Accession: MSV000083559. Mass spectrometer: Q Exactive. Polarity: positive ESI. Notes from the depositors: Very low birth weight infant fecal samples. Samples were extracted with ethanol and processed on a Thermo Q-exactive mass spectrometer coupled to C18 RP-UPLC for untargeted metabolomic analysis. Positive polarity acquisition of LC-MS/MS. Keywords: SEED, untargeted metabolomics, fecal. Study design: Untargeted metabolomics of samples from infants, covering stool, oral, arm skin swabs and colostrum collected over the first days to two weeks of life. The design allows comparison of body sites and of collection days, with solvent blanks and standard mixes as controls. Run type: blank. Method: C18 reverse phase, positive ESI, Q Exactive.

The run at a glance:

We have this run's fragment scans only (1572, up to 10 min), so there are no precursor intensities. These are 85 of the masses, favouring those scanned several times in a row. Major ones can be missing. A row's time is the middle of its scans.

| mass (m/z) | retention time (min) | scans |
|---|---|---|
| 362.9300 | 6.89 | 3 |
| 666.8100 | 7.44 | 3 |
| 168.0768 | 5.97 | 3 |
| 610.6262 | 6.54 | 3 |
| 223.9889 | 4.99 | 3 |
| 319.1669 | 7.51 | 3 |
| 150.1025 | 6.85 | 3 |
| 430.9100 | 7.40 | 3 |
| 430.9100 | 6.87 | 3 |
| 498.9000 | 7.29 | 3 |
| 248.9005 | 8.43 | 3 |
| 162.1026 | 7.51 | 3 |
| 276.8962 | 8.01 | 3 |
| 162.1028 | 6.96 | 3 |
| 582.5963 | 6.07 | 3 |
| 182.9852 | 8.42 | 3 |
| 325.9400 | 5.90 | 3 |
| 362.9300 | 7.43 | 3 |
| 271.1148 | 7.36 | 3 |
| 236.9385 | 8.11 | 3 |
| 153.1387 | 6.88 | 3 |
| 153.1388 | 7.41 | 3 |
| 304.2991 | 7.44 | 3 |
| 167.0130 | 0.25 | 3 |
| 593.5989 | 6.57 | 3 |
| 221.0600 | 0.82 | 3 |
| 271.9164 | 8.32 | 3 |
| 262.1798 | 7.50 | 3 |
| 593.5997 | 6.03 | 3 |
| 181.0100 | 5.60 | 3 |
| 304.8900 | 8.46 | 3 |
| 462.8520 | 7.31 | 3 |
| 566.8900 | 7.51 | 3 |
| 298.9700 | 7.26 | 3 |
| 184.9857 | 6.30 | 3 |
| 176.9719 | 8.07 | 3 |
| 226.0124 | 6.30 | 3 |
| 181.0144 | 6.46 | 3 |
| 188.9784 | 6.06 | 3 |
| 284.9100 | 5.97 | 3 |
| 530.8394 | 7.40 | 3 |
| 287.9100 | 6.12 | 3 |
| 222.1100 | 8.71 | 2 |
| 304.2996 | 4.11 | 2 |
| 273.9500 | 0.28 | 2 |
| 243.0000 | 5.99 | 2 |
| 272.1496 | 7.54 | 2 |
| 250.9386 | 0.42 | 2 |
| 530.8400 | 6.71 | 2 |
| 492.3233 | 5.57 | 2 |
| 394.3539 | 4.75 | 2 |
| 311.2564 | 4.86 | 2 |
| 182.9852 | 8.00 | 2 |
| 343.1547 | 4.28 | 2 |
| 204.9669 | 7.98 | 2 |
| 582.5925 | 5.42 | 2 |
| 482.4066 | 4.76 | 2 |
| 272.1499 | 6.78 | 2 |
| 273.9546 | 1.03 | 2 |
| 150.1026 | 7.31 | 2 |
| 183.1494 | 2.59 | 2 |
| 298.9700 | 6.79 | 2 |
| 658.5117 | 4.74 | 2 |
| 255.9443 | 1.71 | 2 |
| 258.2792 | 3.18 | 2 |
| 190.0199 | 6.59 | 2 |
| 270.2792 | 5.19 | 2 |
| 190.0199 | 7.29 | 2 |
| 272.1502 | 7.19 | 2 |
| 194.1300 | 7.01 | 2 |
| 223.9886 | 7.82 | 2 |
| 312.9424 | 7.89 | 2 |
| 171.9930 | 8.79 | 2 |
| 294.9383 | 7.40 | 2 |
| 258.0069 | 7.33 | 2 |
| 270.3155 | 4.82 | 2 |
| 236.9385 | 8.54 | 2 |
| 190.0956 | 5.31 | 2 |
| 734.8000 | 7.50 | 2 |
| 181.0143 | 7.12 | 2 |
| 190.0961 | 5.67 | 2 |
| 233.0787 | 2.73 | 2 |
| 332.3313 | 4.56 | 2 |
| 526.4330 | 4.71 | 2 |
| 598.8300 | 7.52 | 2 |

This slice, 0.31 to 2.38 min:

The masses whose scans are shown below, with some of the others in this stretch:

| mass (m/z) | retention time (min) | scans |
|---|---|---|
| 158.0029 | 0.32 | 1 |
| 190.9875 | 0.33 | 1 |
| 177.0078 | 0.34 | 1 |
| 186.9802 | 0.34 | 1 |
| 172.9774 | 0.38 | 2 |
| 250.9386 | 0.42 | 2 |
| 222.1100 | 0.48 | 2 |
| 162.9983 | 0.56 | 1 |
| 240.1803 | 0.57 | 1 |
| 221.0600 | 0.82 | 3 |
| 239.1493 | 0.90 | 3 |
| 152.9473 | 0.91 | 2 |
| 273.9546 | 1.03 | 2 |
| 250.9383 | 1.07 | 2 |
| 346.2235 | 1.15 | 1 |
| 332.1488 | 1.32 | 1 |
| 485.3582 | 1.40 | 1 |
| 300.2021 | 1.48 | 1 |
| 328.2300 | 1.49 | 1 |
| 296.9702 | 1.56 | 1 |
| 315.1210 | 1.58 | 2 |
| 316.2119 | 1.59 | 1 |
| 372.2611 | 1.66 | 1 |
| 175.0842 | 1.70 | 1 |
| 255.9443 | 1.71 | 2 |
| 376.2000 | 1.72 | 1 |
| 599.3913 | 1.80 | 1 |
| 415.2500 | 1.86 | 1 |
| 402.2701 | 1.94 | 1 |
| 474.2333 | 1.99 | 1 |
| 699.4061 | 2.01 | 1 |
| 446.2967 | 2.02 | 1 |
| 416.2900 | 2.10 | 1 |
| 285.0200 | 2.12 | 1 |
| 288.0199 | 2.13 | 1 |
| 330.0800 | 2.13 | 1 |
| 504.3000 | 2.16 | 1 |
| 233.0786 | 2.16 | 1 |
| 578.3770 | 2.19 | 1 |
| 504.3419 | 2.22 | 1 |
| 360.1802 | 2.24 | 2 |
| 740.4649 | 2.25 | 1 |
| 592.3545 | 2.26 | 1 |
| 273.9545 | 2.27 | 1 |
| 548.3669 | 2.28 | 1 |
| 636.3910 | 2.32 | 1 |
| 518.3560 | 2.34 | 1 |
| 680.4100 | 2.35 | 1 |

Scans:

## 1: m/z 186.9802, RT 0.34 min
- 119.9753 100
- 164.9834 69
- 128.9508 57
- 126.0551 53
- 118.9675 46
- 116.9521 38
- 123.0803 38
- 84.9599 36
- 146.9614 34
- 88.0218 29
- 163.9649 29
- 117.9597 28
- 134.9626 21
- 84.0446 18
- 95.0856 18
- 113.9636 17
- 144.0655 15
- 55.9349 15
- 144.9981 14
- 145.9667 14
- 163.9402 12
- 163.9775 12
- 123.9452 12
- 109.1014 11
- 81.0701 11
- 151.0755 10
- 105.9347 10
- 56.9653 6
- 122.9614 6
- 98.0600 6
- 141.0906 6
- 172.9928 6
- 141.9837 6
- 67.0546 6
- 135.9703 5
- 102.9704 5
Reads as inorganic or metal-containing ion.

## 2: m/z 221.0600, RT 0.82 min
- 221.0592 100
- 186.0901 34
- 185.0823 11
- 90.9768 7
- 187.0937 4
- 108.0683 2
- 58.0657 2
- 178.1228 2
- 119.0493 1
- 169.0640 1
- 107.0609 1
Ion C10H10ClN4+, likely [M+H]+ of C10H9ClN4; structure open.
Peaks:
  221.0592 C10H10ClN4+ (precursor)
  186.0901 C10H10N4+•
  185.0823 C10H9N4+
Possible structures for C10H9ClN4 [M+H]+ (probability):
  4-N-(5-chloropyrimidin-2-yl)benzene-1,4-diamine, Nc1ccc(Nc2ncc(Cl)cn2)cc1 (0.27)
  Nc1ccc(Nc2nccc(Cl)n2)cc1 (in silico) (0.12)
  4-N-(6-chloropyridazin-3-yl)benzene-1,4-diamine, Nc1ccc(Nc2ccc(Cl)nn2)cc1 (0.03)
  not listed (0.58)

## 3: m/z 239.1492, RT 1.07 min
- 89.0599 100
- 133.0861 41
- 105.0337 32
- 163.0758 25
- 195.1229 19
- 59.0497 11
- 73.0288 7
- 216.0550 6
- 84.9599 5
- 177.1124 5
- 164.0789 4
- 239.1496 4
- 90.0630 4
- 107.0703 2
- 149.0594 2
The ion is C10H23O6+. May be an in-source fragment.
Peaks:
  239.1496 C10H23O6+ (precursor)
  195.1229 C8H19O5+
  177.1124 C8H17O4+
  133.0861 C6H13O3+
  105.0337 C7H5O+
  89.0599 C4H9O2+
  73.0288 C3H5O2+
  59.0497 C3H7O+

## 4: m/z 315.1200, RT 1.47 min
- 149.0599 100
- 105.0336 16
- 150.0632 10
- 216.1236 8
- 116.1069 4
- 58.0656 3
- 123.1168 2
The ion is C16H20NaO5+. This ion alone may not settle the call.
Peaks:
  149.0599 C9H9O2+
  105.0336 C7H5O+

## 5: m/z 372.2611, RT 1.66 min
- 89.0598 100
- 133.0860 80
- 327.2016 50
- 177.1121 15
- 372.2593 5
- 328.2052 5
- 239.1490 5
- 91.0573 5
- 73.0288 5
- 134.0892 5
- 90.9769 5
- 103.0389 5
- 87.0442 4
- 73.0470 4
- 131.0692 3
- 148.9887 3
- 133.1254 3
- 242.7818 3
Ion C16H38NO8+, likely [M+NH4]+ of C16H34O8; structure open.
Peaks:
  372.2593 C16H38NO8+ (precursor)
  327.2016 C14H31O8+
  239.1490 C10H23O6+
  177.1121 C8H17O4+
  133.0860 C6H13O3+
  103.0389 C4H7O3+
  89.0598 C4H9O2+
  87.0442 C4H7O2+
  73.0288 C3H5O2+
Possible structures for C16H34O8 [M+NH4]+ (probability):
  CCOCCOCCOCCOCCOCCOCCOCCO (0.20)
  not listed (0.80)

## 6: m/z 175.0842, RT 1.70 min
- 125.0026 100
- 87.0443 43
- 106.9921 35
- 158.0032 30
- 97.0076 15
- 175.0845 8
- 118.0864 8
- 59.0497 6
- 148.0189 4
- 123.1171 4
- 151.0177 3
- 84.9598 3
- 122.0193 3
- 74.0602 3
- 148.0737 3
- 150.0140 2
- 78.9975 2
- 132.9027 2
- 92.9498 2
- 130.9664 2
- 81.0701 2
Small ions: 118.0864 C5H12NO2+, 59.0497 C3H7O+.

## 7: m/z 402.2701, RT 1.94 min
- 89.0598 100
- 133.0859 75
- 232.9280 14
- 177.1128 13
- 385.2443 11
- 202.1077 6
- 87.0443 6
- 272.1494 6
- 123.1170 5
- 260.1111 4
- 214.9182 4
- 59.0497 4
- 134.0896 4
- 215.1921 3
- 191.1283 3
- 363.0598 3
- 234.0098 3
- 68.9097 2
Ion C17H40NO9+, likely [M+NH4]+ of C17H36O9; structure open.
Peaks:
  385.2443 C17H37O9+
  202.1077 C9H16NO4+
  177.1128 C8H17O4+
  133.0859 C6H13O3+
  123.1170 C9H15+
  89.0598 C4H9O2+
  87.0443 C4H7O2+
Possible structures for C17H36O9 [M+NH4]+ (probability):
  COCCOCCOCCOCCOCCOCCOCCOCCO (0.23)
  OCCOCCOCCOCCCOCCOCCOCCOCCO (in silico) (0.06)
  OCCOCCOCCCOCCOCCOCCOCCOCCO (in silico) (0.03)
  not listed (0.68)

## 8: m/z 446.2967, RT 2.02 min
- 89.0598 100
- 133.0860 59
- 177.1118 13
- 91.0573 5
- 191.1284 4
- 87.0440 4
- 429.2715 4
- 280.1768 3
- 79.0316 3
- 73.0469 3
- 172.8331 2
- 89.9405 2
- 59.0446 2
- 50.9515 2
Ion C19H44NO10+, likely [M+NH4]+ of C19H40O10; structure open.
Peaks:
  429.2715 C19H41O10+
  191.1284 C9H19O4+
  177.1118 C8H17O4+
  133.0860 C6H13O3+
  89.0598 C4H9O2+
  87.0440 C4H7O2+
Possible structures for C19H40O10 [M+NH4]+ (probability):
  CC(O)COCCOCCOCCOCCOCCOCCOCCOCCO (0.27)
  CC(CO)OCCOCCOCCOCCOCCOCCOCCOCCO (in silico) (0.09)
  nonaethylene glycol monomethyl ether, COCCOCCOCCOCCOCCOCCOCCOCCOCCO (0.07)
  OCCCOCCOCCOCCOCCOCCOCCOCCOCCO (in silico) (0.04)
  not listed (0.53)

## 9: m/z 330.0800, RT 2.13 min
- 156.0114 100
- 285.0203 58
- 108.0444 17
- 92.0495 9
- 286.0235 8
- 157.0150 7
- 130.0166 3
Level 4: C17H15NO4S | [M+H]+.
Peaks:
  285.0203 C15H9O4S+
  156.0114 C6H6NO2S+
  108.0444 C6H6NO+
  92.0495 C6H6N+

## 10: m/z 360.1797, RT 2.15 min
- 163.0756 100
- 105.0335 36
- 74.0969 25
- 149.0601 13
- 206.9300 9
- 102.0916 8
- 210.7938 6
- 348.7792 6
The ion is C20H26NO5+.
Peaks:
  163.0756 C10H11O2+
  149.0601 C9H9O2+
  105.0335 C7H5O+

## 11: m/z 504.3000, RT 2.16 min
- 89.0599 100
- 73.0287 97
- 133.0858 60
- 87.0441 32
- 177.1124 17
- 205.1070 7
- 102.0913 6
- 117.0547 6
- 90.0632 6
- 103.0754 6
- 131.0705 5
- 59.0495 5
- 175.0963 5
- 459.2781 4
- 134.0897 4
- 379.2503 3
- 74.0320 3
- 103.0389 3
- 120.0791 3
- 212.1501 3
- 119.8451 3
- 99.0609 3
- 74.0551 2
Ion C21H46NO12+, likely [M+NH4]+ of C21H42O12; structure open.
Peaks:
  459.2781 C20H43O11+
  205.1070 C9H17O5+
  177.1124 C8H17O4+
  175.0963 C8H15O4+
  133.0858 C6H13O3+
  131.0705 C6H11O3+
  117.0547 C5H9O3+
  103.0754 C5H11O2+
  89.0599 C4H9O2+
  87.0441 C4H7O2+
  73.0287 C3H5O2+
  59.0495 C3H7O+

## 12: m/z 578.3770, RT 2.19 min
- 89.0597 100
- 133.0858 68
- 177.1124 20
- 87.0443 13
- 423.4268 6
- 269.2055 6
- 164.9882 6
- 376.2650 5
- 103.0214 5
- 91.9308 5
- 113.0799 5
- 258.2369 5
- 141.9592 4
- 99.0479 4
Ion C25H56NO13+, likely [M+NH4]+ of C25H52O13; structure open.
Peaks:
  177.1124 C8H17O4+
  133.0858 C6H13O3+
  89.0597 C4H9O2+
  87.0443 C4H7O2+
Possible structures for C25H52O13 [M+NH4]+ (probability):
  COCCOCCOCCOCCOCCOCCOCCOCCOCCOCCOCCOCCO (0.19)
  CC(O)COCCOCCOCCOCCOCCOCCOCCOCCOCCOCCOCCO (0.11)
  not listed (0.70)

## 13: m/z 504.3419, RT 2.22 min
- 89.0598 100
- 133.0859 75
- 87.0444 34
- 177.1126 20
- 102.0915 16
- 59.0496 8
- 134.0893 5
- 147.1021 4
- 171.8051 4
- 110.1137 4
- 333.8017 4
Ion C22H50NO11+, likely [M+NH4]+ of C22H46O11; structure open. Class: Organooxygen compounds.
Peaks:
  177.1126 C8H17O4+
  147.1021 C7H15O3+
  133.0859 C6H13O3+
  89.0598 C4H9O2+
  87.0444 C4H7O2+
  59.0496 C3H7O+
Possible structures for C22H46O11 [M+NH4]+ (probability):
  CCOCCOCCOCCOCCOCCOCCOCCOCCOCCOCCO (0.50)
  CCC(O)COCCOCCOCCOCCOCCOCCOCCOCCOCCO (0.04)
  not listed (0.46)

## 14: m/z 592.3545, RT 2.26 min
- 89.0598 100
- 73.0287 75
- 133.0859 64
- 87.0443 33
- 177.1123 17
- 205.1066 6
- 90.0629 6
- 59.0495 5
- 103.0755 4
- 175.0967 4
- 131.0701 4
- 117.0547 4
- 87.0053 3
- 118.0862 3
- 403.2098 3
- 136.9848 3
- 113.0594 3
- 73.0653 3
Ion C25H54NO14+, likely [M+NH4]+ of C25H50O14; structure open. Class: Carboxylic acids and derivatives.
Peaks:
  205.1066 C9H17O5+
  177.1123 C8H17O4+
  133.0859 C6H13O3+
  103.0755 C5H11O2+
  89.0598 C4H9O2+
  87.0443 C4H7O2+
  73.0287 C3H5O2+
  59.0495 C3H7O+
Possible structures for C25H50O14 [M+NH4]+ (probability):
  O=COCCOCCOCCOCCOCCOCCOCCOCCOCCOCCOCCOCCO (in silico) (0.19)
  COC(=O)COCCOCCOCCOCCOCCOCCOCCOCCOCCOCCOCCO (0.05)
  O=C(O)CCOCCOCCOCCOCCOCCOCCOCCOCCOCCOCCOCCO (0.04)
  not listed (0.72)

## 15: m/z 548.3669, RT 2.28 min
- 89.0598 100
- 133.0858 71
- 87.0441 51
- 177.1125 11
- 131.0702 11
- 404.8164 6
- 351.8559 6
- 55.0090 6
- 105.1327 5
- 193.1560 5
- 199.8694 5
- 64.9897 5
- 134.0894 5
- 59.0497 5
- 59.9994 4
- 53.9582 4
Ion C24H54NO12+, likely [M+NH4]+ of C24H50O12; structure open.
Peaks:
  177.1125 C8H17O4+
  133.0858 C6H13O3+
  131.0702 C6H11O3+
  89.0598 C4H9O2+
  87.0441 C4H7O2+
  59.0497 C3H7O+
Possible structures for C24H50O12 [M+NH4]+ (probability):
  CCOCCOCCOCCOCCOCCOCCOCCOCCOCCOCCOCCO (in silico) (0.13)
  not listed (0.87)

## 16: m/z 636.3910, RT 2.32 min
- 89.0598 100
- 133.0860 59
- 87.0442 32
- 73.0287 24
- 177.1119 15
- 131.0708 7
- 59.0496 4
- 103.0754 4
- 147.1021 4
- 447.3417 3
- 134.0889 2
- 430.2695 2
Ion formula probably C28H59O15+. What was isolated is the M+1 isotope of that ion.

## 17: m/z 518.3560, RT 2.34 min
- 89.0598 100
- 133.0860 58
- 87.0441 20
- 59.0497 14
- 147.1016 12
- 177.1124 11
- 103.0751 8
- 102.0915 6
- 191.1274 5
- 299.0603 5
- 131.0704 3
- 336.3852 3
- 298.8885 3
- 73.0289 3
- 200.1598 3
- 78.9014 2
Ion C23H52NO11+, likely [M+NH4]+ of C23H48O11; structure open. Class: Organooxygen compounds.
Peaks:
  191.1274 C9H19O4+
  177.1124 C8H17O4+
  147.1016 C7H15O3+
  133.0860 C6H13O3+
  103.0751 C5H11O2+
  89.0598 C4H9O2+
  87.0441 C4H7O2+
  59.0497 C3H7O+

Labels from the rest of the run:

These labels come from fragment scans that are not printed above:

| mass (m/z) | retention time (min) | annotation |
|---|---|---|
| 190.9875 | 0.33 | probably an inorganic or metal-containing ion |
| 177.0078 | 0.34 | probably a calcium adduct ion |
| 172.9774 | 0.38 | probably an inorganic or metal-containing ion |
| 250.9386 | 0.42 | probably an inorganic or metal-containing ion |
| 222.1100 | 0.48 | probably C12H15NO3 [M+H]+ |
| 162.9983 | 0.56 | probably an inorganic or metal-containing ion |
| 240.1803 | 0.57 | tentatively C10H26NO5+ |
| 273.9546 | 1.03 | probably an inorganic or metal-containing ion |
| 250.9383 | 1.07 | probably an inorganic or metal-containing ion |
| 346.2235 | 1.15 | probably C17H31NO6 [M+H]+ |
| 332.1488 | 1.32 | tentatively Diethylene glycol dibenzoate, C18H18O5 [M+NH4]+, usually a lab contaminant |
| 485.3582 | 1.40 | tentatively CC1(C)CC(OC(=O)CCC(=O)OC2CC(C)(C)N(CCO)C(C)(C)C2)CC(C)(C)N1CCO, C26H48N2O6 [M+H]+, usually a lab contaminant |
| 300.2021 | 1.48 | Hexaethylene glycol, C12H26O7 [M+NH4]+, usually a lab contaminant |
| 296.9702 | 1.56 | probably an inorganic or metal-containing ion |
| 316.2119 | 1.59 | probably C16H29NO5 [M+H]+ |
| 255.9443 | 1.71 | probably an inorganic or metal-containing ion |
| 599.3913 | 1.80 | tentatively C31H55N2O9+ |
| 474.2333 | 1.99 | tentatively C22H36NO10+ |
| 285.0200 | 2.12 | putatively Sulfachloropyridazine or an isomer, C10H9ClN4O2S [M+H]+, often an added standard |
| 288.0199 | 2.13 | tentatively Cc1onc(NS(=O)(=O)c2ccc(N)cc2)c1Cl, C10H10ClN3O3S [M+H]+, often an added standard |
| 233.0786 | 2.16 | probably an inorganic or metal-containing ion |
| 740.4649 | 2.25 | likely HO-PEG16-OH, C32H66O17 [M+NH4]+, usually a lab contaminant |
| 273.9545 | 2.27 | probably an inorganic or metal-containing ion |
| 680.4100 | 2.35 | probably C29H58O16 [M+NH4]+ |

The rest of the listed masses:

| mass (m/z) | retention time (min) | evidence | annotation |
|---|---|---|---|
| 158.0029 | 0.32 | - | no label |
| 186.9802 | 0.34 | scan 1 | probably an inorganic or metal-containing ion |
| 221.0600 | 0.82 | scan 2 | probably C10H9ClN4 [M+H]+ |
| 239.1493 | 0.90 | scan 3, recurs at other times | C10H23O6+ (perhaps background, or a peak's tail) |
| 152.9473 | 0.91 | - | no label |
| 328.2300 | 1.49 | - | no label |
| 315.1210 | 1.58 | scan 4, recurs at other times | probably C16H20NaO5+ (perhaps background, or a peak's tail) |
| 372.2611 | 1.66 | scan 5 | probably C16H34O8 [M+NH4]+, in a PEG-type series, so probably a contaminant |
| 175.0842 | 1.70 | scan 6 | no label |
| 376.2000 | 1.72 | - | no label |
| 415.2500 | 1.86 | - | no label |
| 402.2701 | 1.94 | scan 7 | probably C17H36O9 [M+NH4]+ |
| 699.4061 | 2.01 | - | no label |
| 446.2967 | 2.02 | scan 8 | probably C19H40O10 [M+NH4]+ |
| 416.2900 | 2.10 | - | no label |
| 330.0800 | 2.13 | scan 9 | probably C17H15NO4S [M+H]+ |
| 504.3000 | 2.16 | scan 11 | probably C21H42O12 [M+NH4]+ |
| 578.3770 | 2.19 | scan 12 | probably C25H52O13 [M+NH4]+ |
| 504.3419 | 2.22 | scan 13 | probably C22H46O11 [M+NH4]+ |
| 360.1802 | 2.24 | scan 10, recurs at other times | C20H26NO5+ (perhaps background, or a peak's tail) |
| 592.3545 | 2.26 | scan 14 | probably C25H50O14 [M+NH4]+ |
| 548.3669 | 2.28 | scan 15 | probably C24H50O12 [M+NH4]+ |
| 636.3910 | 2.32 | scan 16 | perhaps an isotope peak of C28H59O15+ |
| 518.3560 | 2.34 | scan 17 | probably C23H48O11 [M+NH4]+ |